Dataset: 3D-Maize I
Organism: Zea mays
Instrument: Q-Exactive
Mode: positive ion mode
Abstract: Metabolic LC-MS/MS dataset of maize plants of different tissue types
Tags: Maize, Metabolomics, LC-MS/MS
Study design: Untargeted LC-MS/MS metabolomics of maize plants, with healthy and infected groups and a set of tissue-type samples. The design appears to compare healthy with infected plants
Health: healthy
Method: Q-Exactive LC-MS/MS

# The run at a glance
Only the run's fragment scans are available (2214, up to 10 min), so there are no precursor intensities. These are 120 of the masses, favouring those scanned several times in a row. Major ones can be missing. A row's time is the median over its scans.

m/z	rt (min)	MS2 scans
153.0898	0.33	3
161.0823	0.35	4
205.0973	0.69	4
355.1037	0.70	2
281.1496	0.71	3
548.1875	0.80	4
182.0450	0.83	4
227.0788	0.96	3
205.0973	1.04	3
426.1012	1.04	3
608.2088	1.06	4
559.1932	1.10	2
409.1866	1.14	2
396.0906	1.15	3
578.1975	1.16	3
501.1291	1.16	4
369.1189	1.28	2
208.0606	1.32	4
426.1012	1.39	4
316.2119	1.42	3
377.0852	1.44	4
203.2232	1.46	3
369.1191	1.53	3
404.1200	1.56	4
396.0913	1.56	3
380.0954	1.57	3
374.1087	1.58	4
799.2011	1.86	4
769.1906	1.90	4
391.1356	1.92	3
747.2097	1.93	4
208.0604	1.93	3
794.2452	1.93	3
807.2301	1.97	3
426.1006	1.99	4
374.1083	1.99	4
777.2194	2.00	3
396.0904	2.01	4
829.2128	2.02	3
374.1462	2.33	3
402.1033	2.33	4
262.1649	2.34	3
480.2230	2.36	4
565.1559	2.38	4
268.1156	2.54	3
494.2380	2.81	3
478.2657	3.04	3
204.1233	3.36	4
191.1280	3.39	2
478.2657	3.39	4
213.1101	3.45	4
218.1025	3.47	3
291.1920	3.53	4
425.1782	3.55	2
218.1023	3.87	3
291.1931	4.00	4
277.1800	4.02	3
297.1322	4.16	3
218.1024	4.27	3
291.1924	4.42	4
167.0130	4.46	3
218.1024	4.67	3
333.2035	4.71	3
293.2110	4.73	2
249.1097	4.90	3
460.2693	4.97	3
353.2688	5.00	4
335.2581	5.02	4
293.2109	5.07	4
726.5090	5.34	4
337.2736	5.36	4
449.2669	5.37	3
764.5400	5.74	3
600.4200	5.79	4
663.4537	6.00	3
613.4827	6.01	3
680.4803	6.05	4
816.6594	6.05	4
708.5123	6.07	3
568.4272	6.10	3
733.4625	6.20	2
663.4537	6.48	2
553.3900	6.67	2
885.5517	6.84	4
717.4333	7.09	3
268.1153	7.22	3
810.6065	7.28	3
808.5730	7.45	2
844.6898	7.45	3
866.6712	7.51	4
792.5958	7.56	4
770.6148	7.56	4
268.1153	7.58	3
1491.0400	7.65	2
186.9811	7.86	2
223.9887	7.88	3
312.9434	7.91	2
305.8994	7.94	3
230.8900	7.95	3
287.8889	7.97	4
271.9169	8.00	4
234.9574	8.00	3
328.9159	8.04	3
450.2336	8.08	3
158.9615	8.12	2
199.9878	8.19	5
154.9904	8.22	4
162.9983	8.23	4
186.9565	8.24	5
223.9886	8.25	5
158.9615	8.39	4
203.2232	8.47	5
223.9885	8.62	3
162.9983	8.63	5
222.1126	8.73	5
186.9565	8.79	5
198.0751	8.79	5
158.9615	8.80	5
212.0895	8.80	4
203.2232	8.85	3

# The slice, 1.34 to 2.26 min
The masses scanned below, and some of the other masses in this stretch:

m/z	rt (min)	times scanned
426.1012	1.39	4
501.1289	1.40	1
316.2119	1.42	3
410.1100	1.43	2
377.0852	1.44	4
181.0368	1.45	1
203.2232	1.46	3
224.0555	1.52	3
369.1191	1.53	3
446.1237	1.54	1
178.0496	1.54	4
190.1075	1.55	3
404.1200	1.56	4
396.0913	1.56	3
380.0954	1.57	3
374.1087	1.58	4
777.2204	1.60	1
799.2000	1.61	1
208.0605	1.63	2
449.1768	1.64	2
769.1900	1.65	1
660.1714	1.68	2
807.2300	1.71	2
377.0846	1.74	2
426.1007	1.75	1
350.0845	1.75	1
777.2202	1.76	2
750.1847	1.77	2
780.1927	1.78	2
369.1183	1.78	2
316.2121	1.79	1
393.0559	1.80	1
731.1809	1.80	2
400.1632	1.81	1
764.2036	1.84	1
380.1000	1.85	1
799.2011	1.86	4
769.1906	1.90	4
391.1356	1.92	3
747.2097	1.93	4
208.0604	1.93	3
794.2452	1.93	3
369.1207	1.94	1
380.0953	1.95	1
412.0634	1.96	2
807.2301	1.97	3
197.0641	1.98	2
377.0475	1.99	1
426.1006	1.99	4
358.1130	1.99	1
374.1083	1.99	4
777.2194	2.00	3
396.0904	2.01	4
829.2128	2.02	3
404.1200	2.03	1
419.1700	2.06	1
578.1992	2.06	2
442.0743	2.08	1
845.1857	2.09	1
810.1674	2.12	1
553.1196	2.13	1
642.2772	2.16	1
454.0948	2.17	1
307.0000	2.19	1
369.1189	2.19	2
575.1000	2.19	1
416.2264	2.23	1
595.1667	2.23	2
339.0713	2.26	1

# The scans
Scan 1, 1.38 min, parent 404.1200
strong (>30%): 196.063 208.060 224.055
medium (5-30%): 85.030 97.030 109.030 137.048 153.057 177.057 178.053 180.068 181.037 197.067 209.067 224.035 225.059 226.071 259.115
Ion C16H22NO11+, likely [M+H]+ of C16H21NO11; structure open. Estimated probability 0.93.
Chance of each structure for C16H21NO11 [M+H]+: COc1ccc2c(c1OC)OC(OC1OC(CO)C(O)C(O)C1O)C(=O)N2O (0.46); COc1cc2c(cc1OC)N(O)C(=O)C(OC1OC(CO)C(O)C(O)C1O)O2 (in silico) (0.03); other (0.51)
Peak assignments: 137.048: C7H7NO2+•; 181.037: C8H7NO4+•; 208.060: C10H10NO4+ (loss of C6H12O7); 224.055: C10H10NO5+ (loss of C6H12O6); 226.071: C10H12NO5+ (loss of C6H10O6)

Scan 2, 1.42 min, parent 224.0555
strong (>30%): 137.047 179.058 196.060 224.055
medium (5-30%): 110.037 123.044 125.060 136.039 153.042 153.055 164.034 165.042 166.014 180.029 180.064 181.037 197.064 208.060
The ion is C10H10NO5+. Estimated probability 1.00.
Peak assignments: 110.037: C6H6O2+•; 123.044: C7H7O2+ (loss of C3H3NO3); 125.060: C7H9O2+ (loss of C3HNO3); 136.039: C7H6NO2+ (loss of C3H4O3); 137.047: C7H7NO2+•; 153.055: C8H9O3+ (loss of C2HNO2); 164.034: C8H6NO3+ (loss of C2H4O2); 166.014: C7H4NO4+ (loss of C3H6O); 179.058: C9H9NO3+•; 180.029: C8H6NO4+ (loss of C2H4O); 181.037: C8H7NO4+•; 196.060: C9H10NO4+ (loss of CO); 224.055: C10H10NO5+ precursor

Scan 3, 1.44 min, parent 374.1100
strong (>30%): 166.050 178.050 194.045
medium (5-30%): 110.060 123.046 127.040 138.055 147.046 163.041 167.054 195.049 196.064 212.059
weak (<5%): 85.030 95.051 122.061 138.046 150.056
[M+H]+ of C15H19NO10. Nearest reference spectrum DIMBOA + O-Hex, COc1ccc2c(c1)OC(OC1OC(CO)C(O)C(O)C1O)C(=O)N2O; the fit is partial, so an isomer is as likely.
Peak assignments: 110.060: C6H8NO+; 122.061: C7H8NO+; 138.055: C7H8NO2+; 166.050: C8H8NO3+; 178.050: C9H8NO3+ (loss of C6H12O7); 194.045: C9H8NO4+ (loss of C6H12O6)

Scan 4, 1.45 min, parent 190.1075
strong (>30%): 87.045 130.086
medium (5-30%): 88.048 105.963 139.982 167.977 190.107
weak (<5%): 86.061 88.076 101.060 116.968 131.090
The ion is C8H16NO4+. Estimated probability 1.00. Class: Carboxylic acids and derivatives.
Peak assignments: 87.045: C4H7O2+ (loss of C4H9NO2); 88.076: C4H10NO+ (loss of C4H6O3); 130.086: C6H12NO2+ (loss of C2H4O2); 190.107: C8H16NO4+ precursor

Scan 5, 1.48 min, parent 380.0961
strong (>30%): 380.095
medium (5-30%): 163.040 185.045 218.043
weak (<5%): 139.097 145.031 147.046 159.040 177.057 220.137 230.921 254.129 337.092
Ion C15H19NNaO9+, likely [M+Na]+ of C15H19NO9; structure open. Estimated probability 0.92.
Chance of each structure for C15H19NO9 [M+Na]+: HMBOA + O-Hex, COc1ccc2c(c1)OC(OC1OC(CO)C(O)C(O)C1O)C(=O)N2 (0.10); cyclo-dopa 5-O-glucoside, O=C(O)C1Cc2cc(OC3OC(CO)C(O)C(O)C3O)c(O)cc2N1 (0.04); O=C(C=Cc1ccc(O)c(O)c1)NOC1OC(CO)C(O)C(O)C1O (in silico) (0.03); other (0.83)
Peak assignments: 163.040: C9H7O3+; 177.057: C13H7N+•; 185.045: C8H9O5+ (loss of C7H10NNaO4); 218.043: C9H9NNaO4+ (loss of C6H10O5); 380.095: C15H19NNaO9+ precursor

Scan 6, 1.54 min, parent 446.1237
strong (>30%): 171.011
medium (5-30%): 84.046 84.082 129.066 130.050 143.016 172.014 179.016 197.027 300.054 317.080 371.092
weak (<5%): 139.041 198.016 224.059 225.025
Ion C17H24N3O9S+, likely [M+H]+ of C17H23N3O9S; structure open. Estimated probability 0.99. Class: Carboxylic acids and derivatives.
Chance of each structure for C17H23N3O9S [M+H]+: COc1cc(O)cc(SCC(NC(=O)CCC(N)C(=O)O)C(=O)NCC(=O)O)c1O (0.07); Cc1c(O)cc(O)c(O)c1SCC(NC(=O)CCC(N)C(=O)O)C(=O)NCC(=O)O (in silico) (0.04); Cc1cc(O)c(O)c(O)c1SCC(NC(=O)CCC(N)C(=O)O)C(=O)NCC(=O)O (in silico) (0.04); Cc1c(SCC(NC(=O)CCC(N)C(=O)O)C(=O)NCC(=O)O)cc(O)c(O)c1O (in silico) (0.03); other (0.82)
Peak assignments: 129.066: C5H9N2O2+; 130.050: C5H8NO3+; 143.016: C6H7O2S+; 171.011: C7H7O3S+; 179.016: C9H7O2S+; 197.027: C9H9O3S+; 300.054: C12H14NO6S+ (loss of C5H10N2O3); 317.080: C12H17N2O6S+ (loss of C5H7NO3); 371.092: C15H19N2O7S+ (loss of C2H5NO2)

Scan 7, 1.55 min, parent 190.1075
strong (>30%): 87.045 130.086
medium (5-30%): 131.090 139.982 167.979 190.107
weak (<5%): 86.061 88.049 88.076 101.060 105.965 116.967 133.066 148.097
The ion is C8H16NO4+. Estimated probability 1.00.
Peak assignments: 87.045: C4H7O2+ (loss of C4H9NO2); 130.086: C6H12NO2+ (loss of C2H4O2); 190.107: C8H16NO4+ precursor

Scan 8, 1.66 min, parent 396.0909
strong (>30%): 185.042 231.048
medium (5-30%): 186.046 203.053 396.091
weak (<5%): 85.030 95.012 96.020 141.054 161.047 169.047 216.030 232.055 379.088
This mass peaks at the same time as that of scan 3, and together they fit one molecule, C15H19NO10, as [M+H]+ there and [M+Na]+ here. [M+Na]+ of C15H19NO10; probably DIMBOA + O-Hex, COc1ccc2c(c1)OC(OC1OC(CO)C(O)C(O)C1O)C(=O)N2O or a near isomer. Estimated probability 0.85.
Peak assignments: 185.042: C6H10NaO5+; 203.053: C6H12NaO6+ (loss of C9H7NO4); 231.048: C7H12NaO7+ (loss of C8H7NO3); 396.091: C15H19NNaO10+ precursor

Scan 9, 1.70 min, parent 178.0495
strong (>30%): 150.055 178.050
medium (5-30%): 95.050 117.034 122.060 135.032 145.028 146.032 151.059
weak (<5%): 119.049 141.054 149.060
The ion is C9H8NO3+. Estimated probability 1.00.
Peak assignments: 95.050: C6H7O+ (loss of C3HNO2); 117.034: C8H5O+ (loss of CH3NO2); 122.060: C7H8NO+ (loss of C2O2); 150.055: C8H8NO2+ (loss of CO); 178.050: C9H8NO3+ precursor

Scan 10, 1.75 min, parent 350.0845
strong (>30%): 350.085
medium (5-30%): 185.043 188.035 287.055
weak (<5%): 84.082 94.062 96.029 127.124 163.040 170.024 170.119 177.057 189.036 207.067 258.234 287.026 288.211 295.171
Ion C14H17NNaO8+, likely [M+Na]+ of C14H17NO8; structure open. Estimated probability 0.93.
Chance of each structure for C14H17NO8 [M+Na]+: HBOA + O-Hex, O=C1Nc2ccccc2OC1OC1OC(CO)C(O)C(O)C1O (0.14); O=C1Oc2ccccc2NC1OC1OC(CO)C(O)C(O)C1O (0.04); other (0.82)
Peak assignments: 163.040: C9H7O3+ (loss of C5H10NNaO5); 185.043: C6H10NaO5+ (loss of C8H7NO3); 188.035: C10H6NO3+; 287.055: C13H12NaO6+ (loss of CH5NO2); 350.085: C14H17NNaO8+ precursor

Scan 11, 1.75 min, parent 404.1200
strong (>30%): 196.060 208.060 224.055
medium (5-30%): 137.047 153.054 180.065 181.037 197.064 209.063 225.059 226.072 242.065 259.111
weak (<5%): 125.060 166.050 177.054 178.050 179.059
Ion C16H22NO11+, likely [M+H]+ of C16H21NO11; structure open. Estimated probability 0.94. Class: Organooxygen compounds.
Chance of each structure for C16H21NO11 [M+H]+: COc1ccc2c(c1OC)OC(OC1OC(CO)C(O)C(O)C1O)C(=O)N2O (0.46); COc1cc2c(cc1OC)N(O)C(=O)C(OC1OC(CO)C(O)C(O)C1O)O2 (in silico) (0.03); other (0.51)
Peak assignments: 153.054: C8H9O3+; 177.054: C10H9O3+; 178.050: C9H8NO3+; 180.065: C9H10NO3+; 181.037: C8H7NO4+•; 196.060: C9H10NO4+; 208.060: C10H10NO4+ (loss of C6H12O7); 224.055: C10H10NO5+ (loss of C6H12O6); 226.072: C10H12NO5+ (loss of C6H10O6); 242.065: C10H12NO6+ (loss of C6H10O5)

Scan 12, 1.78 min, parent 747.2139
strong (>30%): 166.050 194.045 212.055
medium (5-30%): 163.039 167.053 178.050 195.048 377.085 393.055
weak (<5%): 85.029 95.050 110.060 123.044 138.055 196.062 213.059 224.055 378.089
Ion formula probably C30H39N2O20+. Estimated probability 0.88.
Peak assignments: 85.029: C4H5O2+; 110.060: C6H8NO+; 138.055: C7H8NO2+; 163.039: C9H7O3+; 166.050: C8H8NO3+; 178.050: C9H8NO3+; 194.045: C9H8NO4+; 212.055: C9H10NO5+; 377.085: C13H17N2O11+

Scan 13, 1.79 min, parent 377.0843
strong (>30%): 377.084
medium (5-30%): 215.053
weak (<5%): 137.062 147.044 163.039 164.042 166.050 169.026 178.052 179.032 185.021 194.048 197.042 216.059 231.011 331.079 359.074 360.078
C16H18O9, [M+Na]+: Chlorogenic Acid or an isomer (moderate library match). Oc1ccc(C=CC(=O)OC2CC(O)(C(=O)O)CC(O)C2O)cc1O The spectrum does not separate it from Cryptochlorogenic acid (O=C(C=Cc1ccc(O)c(O)c1)OC1C(O)CC(O)(C(=O)O)CC1O).
Peak assignments: 163.039: C9H7O3+; 179.032: C7H8NaO4+ (loss of C9H10O5); 185.021: C9H6NaO3+ (loss of C7H12O6); 197.042: C7H10NaO5+ (loss of C9H8O4); 215.053: C7H12NaO6+ (loss of C9H6O3); 359.074: C16H16NaO8+ (loss of H2O); 377.084: C16H18NaO9+ precursor

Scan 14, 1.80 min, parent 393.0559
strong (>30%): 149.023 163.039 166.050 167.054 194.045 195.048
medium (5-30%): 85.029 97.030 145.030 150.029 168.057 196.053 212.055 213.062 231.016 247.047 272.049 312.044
Fragments with one fitting formula: 85.029 C4H5O2+. No confident formula. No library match.

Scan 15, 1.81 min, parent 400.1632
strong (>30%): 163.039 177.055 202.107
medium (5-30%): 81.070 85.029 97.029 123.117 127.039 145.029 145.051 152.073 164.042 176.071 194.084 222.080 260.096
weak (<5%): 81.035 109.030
Fragments with one fitting formula: 145.051 C7H5N4+, 127.039 C6H7O3+, 123.117 C9H15+, 97.029 C5H5O2+, 85.029 C4H5O2+, 81.070 C6H9+. No confident formula. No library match.

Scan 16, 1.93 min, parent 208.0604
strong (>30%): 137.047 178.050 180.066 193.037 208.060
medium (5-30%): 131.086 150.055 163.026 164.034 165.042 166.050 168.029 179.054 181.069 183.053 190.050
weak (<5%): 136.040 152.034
The ion is C10H10NO4+. Estimated probability 1.00.
Peak assignments: 136.040: C7H6NO2+ (loss of C3H4O2); 137.047: C7H7NO2+•; 150.055: C8H8NO2+ (loss of C2H2O2); 152.034: C7H6NO3+ (loss of C3H4O); 163.026: C8H5NO3+•; 165.042: C8H7NO3+•; 166.050: C8H8NO3+ (loss of C2H2O); 168.029: C7H6NO4+ (loss of C3H4); 178.050: C9H8NO3+ (loss of CH2O); 180.066: C9H10NO3+ (loss of CO); 183.053: C8H9NO4+•; 190.050: C10H8NO3+ (loss of H2O); 193.037: C9H7NO4+•; 208.060: C10H10NO4+ precursor

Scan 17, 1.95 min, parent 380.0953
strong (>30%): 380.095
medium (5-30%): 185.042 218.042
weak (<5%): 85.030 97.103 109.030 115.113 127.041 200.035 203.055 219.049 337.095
The ion is C15H19NNaO9+. Estimated probability 0.97.
Peak assignments: 109.030: C6H5O2+; 115.113: C7H15O+; 185.042: C6H10NaO5+ (loss of C9H9NO4); 200.035: C11H6NO3+; 218.042: C9H9NNaO4+ (loss of C6H10O5); 219.049: C6H12NaO7+ (loss of C9H7NO2); 380.095: C15H19NNaO9+ precursor

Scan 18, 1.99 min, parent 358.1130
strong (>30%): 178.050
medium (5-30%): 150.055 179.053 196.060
[M+H]+ of C15H19NO9; probably HMBOA + O-Hex, COc1ccc2c(c1)OC(OC1OC(CO)C(O)C(O)C1O)C(=O)N2 or a near isomer. Estimated probability 0.75.
Peak assignments: 150.055: C8H8NO2+; 178.050: C9H8NO3+ (loss of C6H12O6); 196.060: C9H10NO4+ (loss of C6H10O5)

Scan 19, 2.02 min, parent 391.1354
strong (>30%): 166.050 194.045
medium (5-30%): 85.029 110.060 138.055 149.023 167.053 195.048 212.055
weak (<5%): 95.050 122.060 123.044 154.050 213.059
[M+NH4]+ of C15H19NO10: DIMBOA + O-Hex, COc1ccc2c(c1)OC(OC1OC(CO)C(O)C(O)C1O)C(=O)N2O, or an isomer much like it. Estimated probability 0.90.
Peak assignments: 85.029: C4H5O2+; 110.060: C6H8NO+; 123.044: C7H7O2+; 138.055: C7H8NO2+; 149.023: C8H5O3+; 166.050: C8H8NO3+; 194.045: C9H8NO4+ (loss of C6H15NO6); 212.055: C9H10NO5+ (loss of C6H13NO5)

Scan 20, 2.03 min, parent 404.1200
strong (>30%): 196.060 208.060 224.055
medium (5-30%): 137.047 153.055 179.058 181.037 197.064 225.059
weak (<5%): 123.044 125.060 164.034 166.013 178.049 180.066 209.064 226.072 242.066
[M+H]+ of C16H21NO11; a weak lead is COc1ccc2c(c1OC)OC(OC1OC(CO)C(O)C(O)C1O)C(=O)N2O or something close to it. Estimated probability 0.57.
Peak assignments: 137.047: C7H7NO2+•; 153.055: C8H9O3+; 180.066: C9H10NO3+; 181.037: C8H7NO4+•; 196.060: C9H10NO4+; 208.060: C10H10NO4+ (loss of C6H12O7); 224.055: C10H10NO5+ (loss of C6H12O6); 226.072: C10H12NO5+ (loss of C6H10O6); 242.066: C10H12NO6+ (loss of C6H10O5)

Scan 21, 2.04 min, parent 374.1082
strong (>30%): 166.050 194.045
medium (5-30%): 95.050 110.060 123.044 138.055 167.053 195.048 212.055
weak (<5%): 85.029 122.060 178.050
Appears at about the same time as scan 19, and together they fit one molecule, C15H19NO10, as [M+NH4]+ there and [M+H]+ here. C15H19NO10, [M+H]+: DIMBOA + O-Hex or an isomer (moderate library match). COc1ccc2c(c1)OC(OC1OC(CO)C(O)C(O)C1O)C(=O)N2O.
Peak assignments: 85.029: C4H5O2+; 95.050: C6H7O+; 110.060: C6H8NO+; 122.060: C7H8NO+; 138.055: C7H8NO2+; 166.050: C8H8NO3+; 178.050: C9H8NO3+ (loss of C6H12O7); 194.045: C9H8NO4+ (loss of C6H12O6); 212.055: C9H10NO5+ (loss of C6H10O5)

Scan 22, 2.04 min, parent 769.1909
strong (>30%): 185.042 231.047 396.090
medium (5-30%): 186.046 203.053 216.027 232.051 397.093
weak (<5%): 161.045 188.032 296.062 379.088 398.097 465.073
Elutes with scan 19, and the two masses fit one molecule, C15H19NO10, as [M+NH4]+ there and [2M+Na]+ here. So this ion is probably C30H38N2NaO20+.
Peak assignments: 185.042: C6H10NaO5+; 203.053: C6H12NaO6+; 216.027: C9H7NNaO4+; 396.090: C15H19NNaO10+

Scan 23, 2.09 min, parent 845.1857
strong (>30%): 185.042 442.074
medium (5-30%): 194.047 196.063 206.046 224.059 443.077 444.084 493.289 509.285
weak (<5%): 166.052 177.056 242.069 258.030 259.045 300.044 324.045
Appears at about the same time as scan 20, and the two masses fit one molecule, C16H21NO11, as [M+H]+ there and [2M+K]+ here. The ion is then C32H42KN2O22+.
Peak assignments: 206.046: C10H8NO4+; 224.059: C13H8N2O2+•

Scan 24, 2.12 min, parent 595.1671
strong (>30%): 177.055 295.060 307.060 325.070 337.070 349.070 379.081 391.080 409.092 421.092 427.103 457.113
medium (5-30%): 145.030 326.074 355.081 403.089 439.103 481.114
Formula C27H30O15, ion [M+H]+. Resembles Vicenin 2 (O=c1cc(-c2ccc(O)cc2)oc2c(C3OC(CO)C(O)C(O)C3O)c(O)c(C3OC(CO)C(O)C(O)C3O)c(O)c12) but not peak for peak; possibly an isomer. The spectrum does not separate it from 5,7-dihydroxy-3-(4-hydroxyphenyl)-6,8-bis[3,4,5-trihydroxy-6-(hydroxymethyl)oxan-2-yl]chromen-4-one (O=c1c(-c2ccc(O)cc2)coc2c(C3OC(CO)C(O)C(O)C3O)c(O)c(C3OC(CO)C(O)C(O)C3O)c(O)c12).
Peak assignments: 307.060: C18H11O5+; 325.070: C18H13O6+; 337.070: C19H13O6+; 355.081: C19H15O7+; 427.103: C22H19O9+ (loss of C5H12O6); 457.113: C23H21O10+ (loss of C4H10O5); 481.114: C25H21O10+

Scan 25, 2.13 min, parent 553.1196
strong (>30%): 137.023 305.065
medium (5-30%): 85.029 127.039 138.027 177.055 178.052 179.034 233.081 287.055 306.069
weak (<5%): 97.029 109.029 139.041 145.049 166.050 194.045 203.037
Ion C24H25O15+, likely [M+H]+ of C24H24O15; structure open. Estimated probability 0.96.
Chance of each structure for C24H24O15 [M+H]+: O=C(O)CC(=O)OCC1OC(OC2=C(c3cc(O)c(O)c(O)c3)OC3C=C(O)C=C(O)C3=C2)C(O)C(O)C1O (0.11); O=C(CC(=O)OC1OC(CO)C(O)C(O)C1O)OC1=C(c2ccc(O)c(O)c2)OC2C=C(O)C=C(O)C2C1=O (0.03); other (0.86)
Peak assignments: 85.029: C4H5O2+; 97.029: C5H5O2+; 127.039: C6H7O3+; 137.023: C7H5O3+; 177.055: C10H9O3+; 179.034: C9H7O4+; 233.081: C13H13O4+; 287.055: C15H11O6+; 305.065: C15H13O7+

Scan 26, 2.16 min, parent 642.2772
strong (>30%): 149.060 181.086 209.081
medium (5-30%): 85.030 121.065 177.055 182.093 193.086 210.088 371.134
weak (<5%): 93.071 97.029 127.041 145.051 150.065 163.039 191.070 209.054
Ion C30H44NO14+, likely [M+NH4]+ of C30H40O14; structure open. Estimated probability 0.99.
Peak assignments: 121.065: C8H9O+; 149.060: C9H9O2+; 177.055: C10H9O3+; 181.086: C10H13O3+; 193.086: C11H13O3+; 209.081: C11H13O4+; 210.088: C11H14O4+•; 371.134: C17H23O9+

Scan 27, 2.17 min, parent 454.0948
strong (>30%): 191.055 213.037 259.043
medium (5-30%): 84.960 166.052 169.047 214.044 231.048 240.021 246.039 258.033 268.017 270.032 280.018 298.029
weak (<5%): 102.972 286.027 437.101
Ion C17H21NNaO12+, likely [M+Na]+ of C17H21NO12; structure open. Another ion of the same compound would help confirm this. Estimated probability 0.89.
Peak assignments: 169.047: C6H10NaO4+; 191.055: C7H11O6+; 213.037: C7H10NaO6+; 231.048: C7H12NaO7+; 246.039: C12H8NO5+; 259.043: C8H12NaO8+ (loss of C9H9NO4)

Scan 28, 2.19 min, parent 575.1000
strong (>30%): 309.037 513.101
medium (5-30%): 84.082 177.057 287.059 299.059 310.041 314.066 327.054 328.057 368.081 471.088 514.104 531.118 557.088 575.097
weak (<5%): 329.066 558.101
Comes out with scan 25, and together they fit one molecule, C24H24O15, as [M+H]+ there and [M+Na]+ here. The ion is then C24H24NaO15+.
Peak assignments: 309.037: C15H10NaO6+; 327.054: C8H16NaO12+; 513.101: C23H22NaO12+ (loss of CH2O3); 575.097: C24H24NaO15+ precursor

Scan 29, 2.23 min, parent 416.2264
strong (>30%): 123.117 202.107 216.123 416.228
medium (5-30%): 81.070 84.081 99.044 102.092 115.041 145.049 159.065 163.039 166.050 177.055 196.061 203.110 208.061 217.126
Ion C20H34NO8+, likely [M+H]+ of C20H33NO8; structure open. Estimated probability 0.93.
Peak assignments: 81.070: C6H9+; 84.081: C5H10N+; 99.044: C5H7O2+; 102.092: C5H12NO+; 123.117: C9H15+; 145.049: C6H9O4+; 159.065: C7H11O4+; 163.039: C9H7O3+; 166.050: C8H8NO3+; 177.055: C10H9O3+; 196.061: C9H10NO4+; 202.107: C9H16NO4+; 208.061: C10H10NO4+; 216.123: C10H18NO4+; 416.228: C20H34NO8+ precursor

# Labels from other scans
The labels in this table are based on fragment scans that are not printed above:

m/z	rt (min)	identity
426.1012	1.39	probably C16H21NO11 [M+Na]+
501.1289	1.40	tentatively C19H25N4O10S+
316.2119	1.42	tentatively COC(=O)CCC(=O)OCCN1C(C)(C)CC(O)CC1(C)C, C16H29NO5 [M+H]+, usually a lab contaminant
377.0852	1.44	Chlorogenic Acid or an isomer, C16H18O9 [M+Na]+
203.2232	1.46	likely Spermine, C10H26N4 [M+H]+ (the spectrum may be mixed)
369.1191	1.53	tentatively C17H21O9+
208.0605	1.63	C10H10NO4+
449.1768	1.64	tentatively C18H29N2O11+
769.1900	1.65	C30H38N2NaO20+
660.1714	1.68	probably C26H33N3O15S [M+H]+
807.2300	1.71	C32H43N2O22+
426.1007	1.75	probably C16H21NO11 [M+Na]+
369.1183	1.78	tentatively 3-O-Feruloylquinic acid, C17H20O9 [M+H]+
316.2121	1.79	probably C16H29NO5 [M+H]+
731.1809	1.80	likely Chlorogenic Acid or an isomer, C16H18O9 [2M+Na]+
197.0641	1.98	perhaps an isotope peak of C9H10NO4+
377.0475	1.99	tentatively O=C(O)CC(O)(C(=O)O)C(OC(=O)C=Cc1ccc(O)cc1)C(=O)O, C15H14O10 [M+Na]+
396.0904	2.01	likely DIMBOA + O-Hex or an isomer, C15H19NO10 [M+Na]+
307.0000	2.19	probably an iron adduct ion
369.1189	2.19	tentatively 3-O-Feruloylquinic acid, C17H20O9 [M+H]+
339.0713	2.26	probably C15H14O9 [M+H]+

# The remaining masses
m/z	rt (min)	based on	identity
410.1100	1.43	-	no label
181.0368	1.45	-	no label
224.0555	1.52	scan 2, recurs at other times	C10H10NO5+ (perhaps background, or a peak's tail)
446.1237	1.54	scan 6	probably C17H23N3O9S [M+H]+
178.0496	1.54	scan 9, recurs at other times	C9H8NO3+ (perhaps background, or a peak's tail)
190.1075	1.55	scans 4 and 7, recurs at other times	C8H16NO4+ (perhaps background, or a peak's tail)
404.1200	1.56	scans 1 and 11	probably C16H21NO11 [M+H]+
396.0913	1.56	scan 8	likely DIMBOA + O-Hex or an isomer, C15H19NO10 [M+Na]+
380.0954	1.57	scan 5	probably C15H19NO9 [M+Na]+
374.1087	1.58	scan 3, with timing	probably [M+H]+ of the molecule that gives 396.0913 (likely DIMBOA + O-Hex or an isomer)
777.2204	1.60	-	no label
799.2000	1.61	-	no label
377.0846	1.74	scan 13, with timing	probably [M+Na]+ of the molecule that gives 731.1809 (likely Chlorogenic Acid or an isomer)
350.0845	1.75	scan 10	probably C14H17NO8 [M+Na]+
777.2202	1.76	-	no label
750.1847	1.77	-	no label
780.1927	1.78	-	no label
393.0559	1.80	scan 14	no label
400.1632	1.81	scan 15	no label
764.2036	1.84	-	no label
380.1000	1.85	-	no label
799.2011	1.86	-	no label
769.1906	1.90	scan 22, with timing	probably [2M+Na]+ of the molecule that gives 391.1356 (DIMBOA + O-Hex or an isomer)
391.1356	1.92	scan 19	DIMBOA + O-Hex or an isomer, C15H19NO10 [M+NH4]+
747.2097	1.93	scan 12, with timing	probably [2M+H]+ of the molecule that gives 391.1356 (DIMBOA + O-Hex or an isomer)
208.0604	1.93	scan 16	C10H10NO4+
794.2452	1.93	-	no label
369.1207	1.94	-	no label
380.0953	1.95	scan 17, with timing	probably [M+Na]+ of the molecule that gives 358.1130 (likely HMBOA + O-Hex or an isomer)
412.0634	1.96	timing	probably [M+K]+ of the molecule that gives 391.1356 (DIMBOA + O-Hex or an isomer)
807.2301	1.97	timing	probably [2M+H]+ of the molecule that gives 404.1200 (C16H21NO11)
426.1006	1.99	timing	probably [M+Na]+ of the molecule that gives 404.1200 (C16H21NO11)
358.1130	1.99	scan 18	likely HMBOA + O-Hex or an isomer, C15H19NO9 [M+H]+
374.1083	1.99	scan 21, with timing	probably [M+H]+ of the molecule that gives 391.1356 (DIMBOA + O-Hex or an isomer)
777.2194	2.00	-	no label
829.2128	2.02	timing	probably [2M+Na]+ of the molecule that gives 404.1200 (C16H21NO11)
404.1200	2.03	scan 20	tentatively COc1ccc2c(c1OC)OC(OC1OC(CO)C(O)C(O)C1O)C(=O)N2O or an isomer, C16H21NO11 [M+H]+
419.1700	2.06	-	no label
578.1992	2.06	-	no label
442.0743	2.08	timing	probably [M+K]+ of the molecule that gives 404.1200 (C16H21NO11)
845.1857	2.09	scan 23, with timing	probably [2M+K]+ of the molecule that gives 404.1200 (C16H21NO11)
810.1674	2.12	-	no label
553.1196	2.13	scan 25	probably C24H24O15 [M+H]+
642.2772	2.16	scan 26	probably C30H40O14 [M+NH4]+
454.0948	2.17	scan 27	probably C17H21NO12 [M+Na]+
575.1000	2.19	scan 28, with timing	probably [M+Na]+ of the molecule that gives 553.1196 (C24H24O15)
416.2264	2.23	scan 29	probably C20H33NO8 [M+H]+
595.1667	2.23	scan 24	tentatively Vicenin 2 or an isomer, C27H30O15 [M+H]+

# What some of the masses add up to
- At 1.56 min, 2 masses probably come from one molecule, likely DIMBOA + O-Hex or an isomer (C15H19NO10): 396.0913 [M+Na]+ and 374.1087 [M+H]+.
- At 1.80 min, 2 masses probably come from one molecule, likely Chlorogenic Acid or an isomer (C16H18O9): 731.1809 [2M+Na]+ and 377.0846 [M+Na]+.
- At 1.92 min, 5 masses probably come from one molecule, DIMBOA + O-Hex or an isomer (C15H19NO10): 391.1356 [M+NH4]+, 374.1083 [M+H]+, 412.0634 [M+K]+, 747.2097 [2M+H]+ and 769.1906 [2M+Na]+.
- At 1.99 min, 2 masses probably come from one molecule, likely HMBOA + O-Hex or an isomer (C15H19NO9): 358.1130 [M+H]+ and 380.0953 [M+Na]+.
- At 2.03 min, 6 masses probably come from one molecule, tentatively COc1ccc2c(c1OC)OC(OC1OC(CO)C(O)C(O)C1O)C(=O)N2O or an isomer (C16H21NO11): 404.1200 [M+H]+, 426.1006 [M+Na]+, 442.0743 [M+K]+, 807.2301 [2M+H]+, 829.2128 [2M+Na]+ and 845.1857 [2M+K]+.
- At 2.13 min, 2 masses probably come from one molecule, C24H24O15: 553.1196 [M+H]+ and 575.1000 [M+Na]+.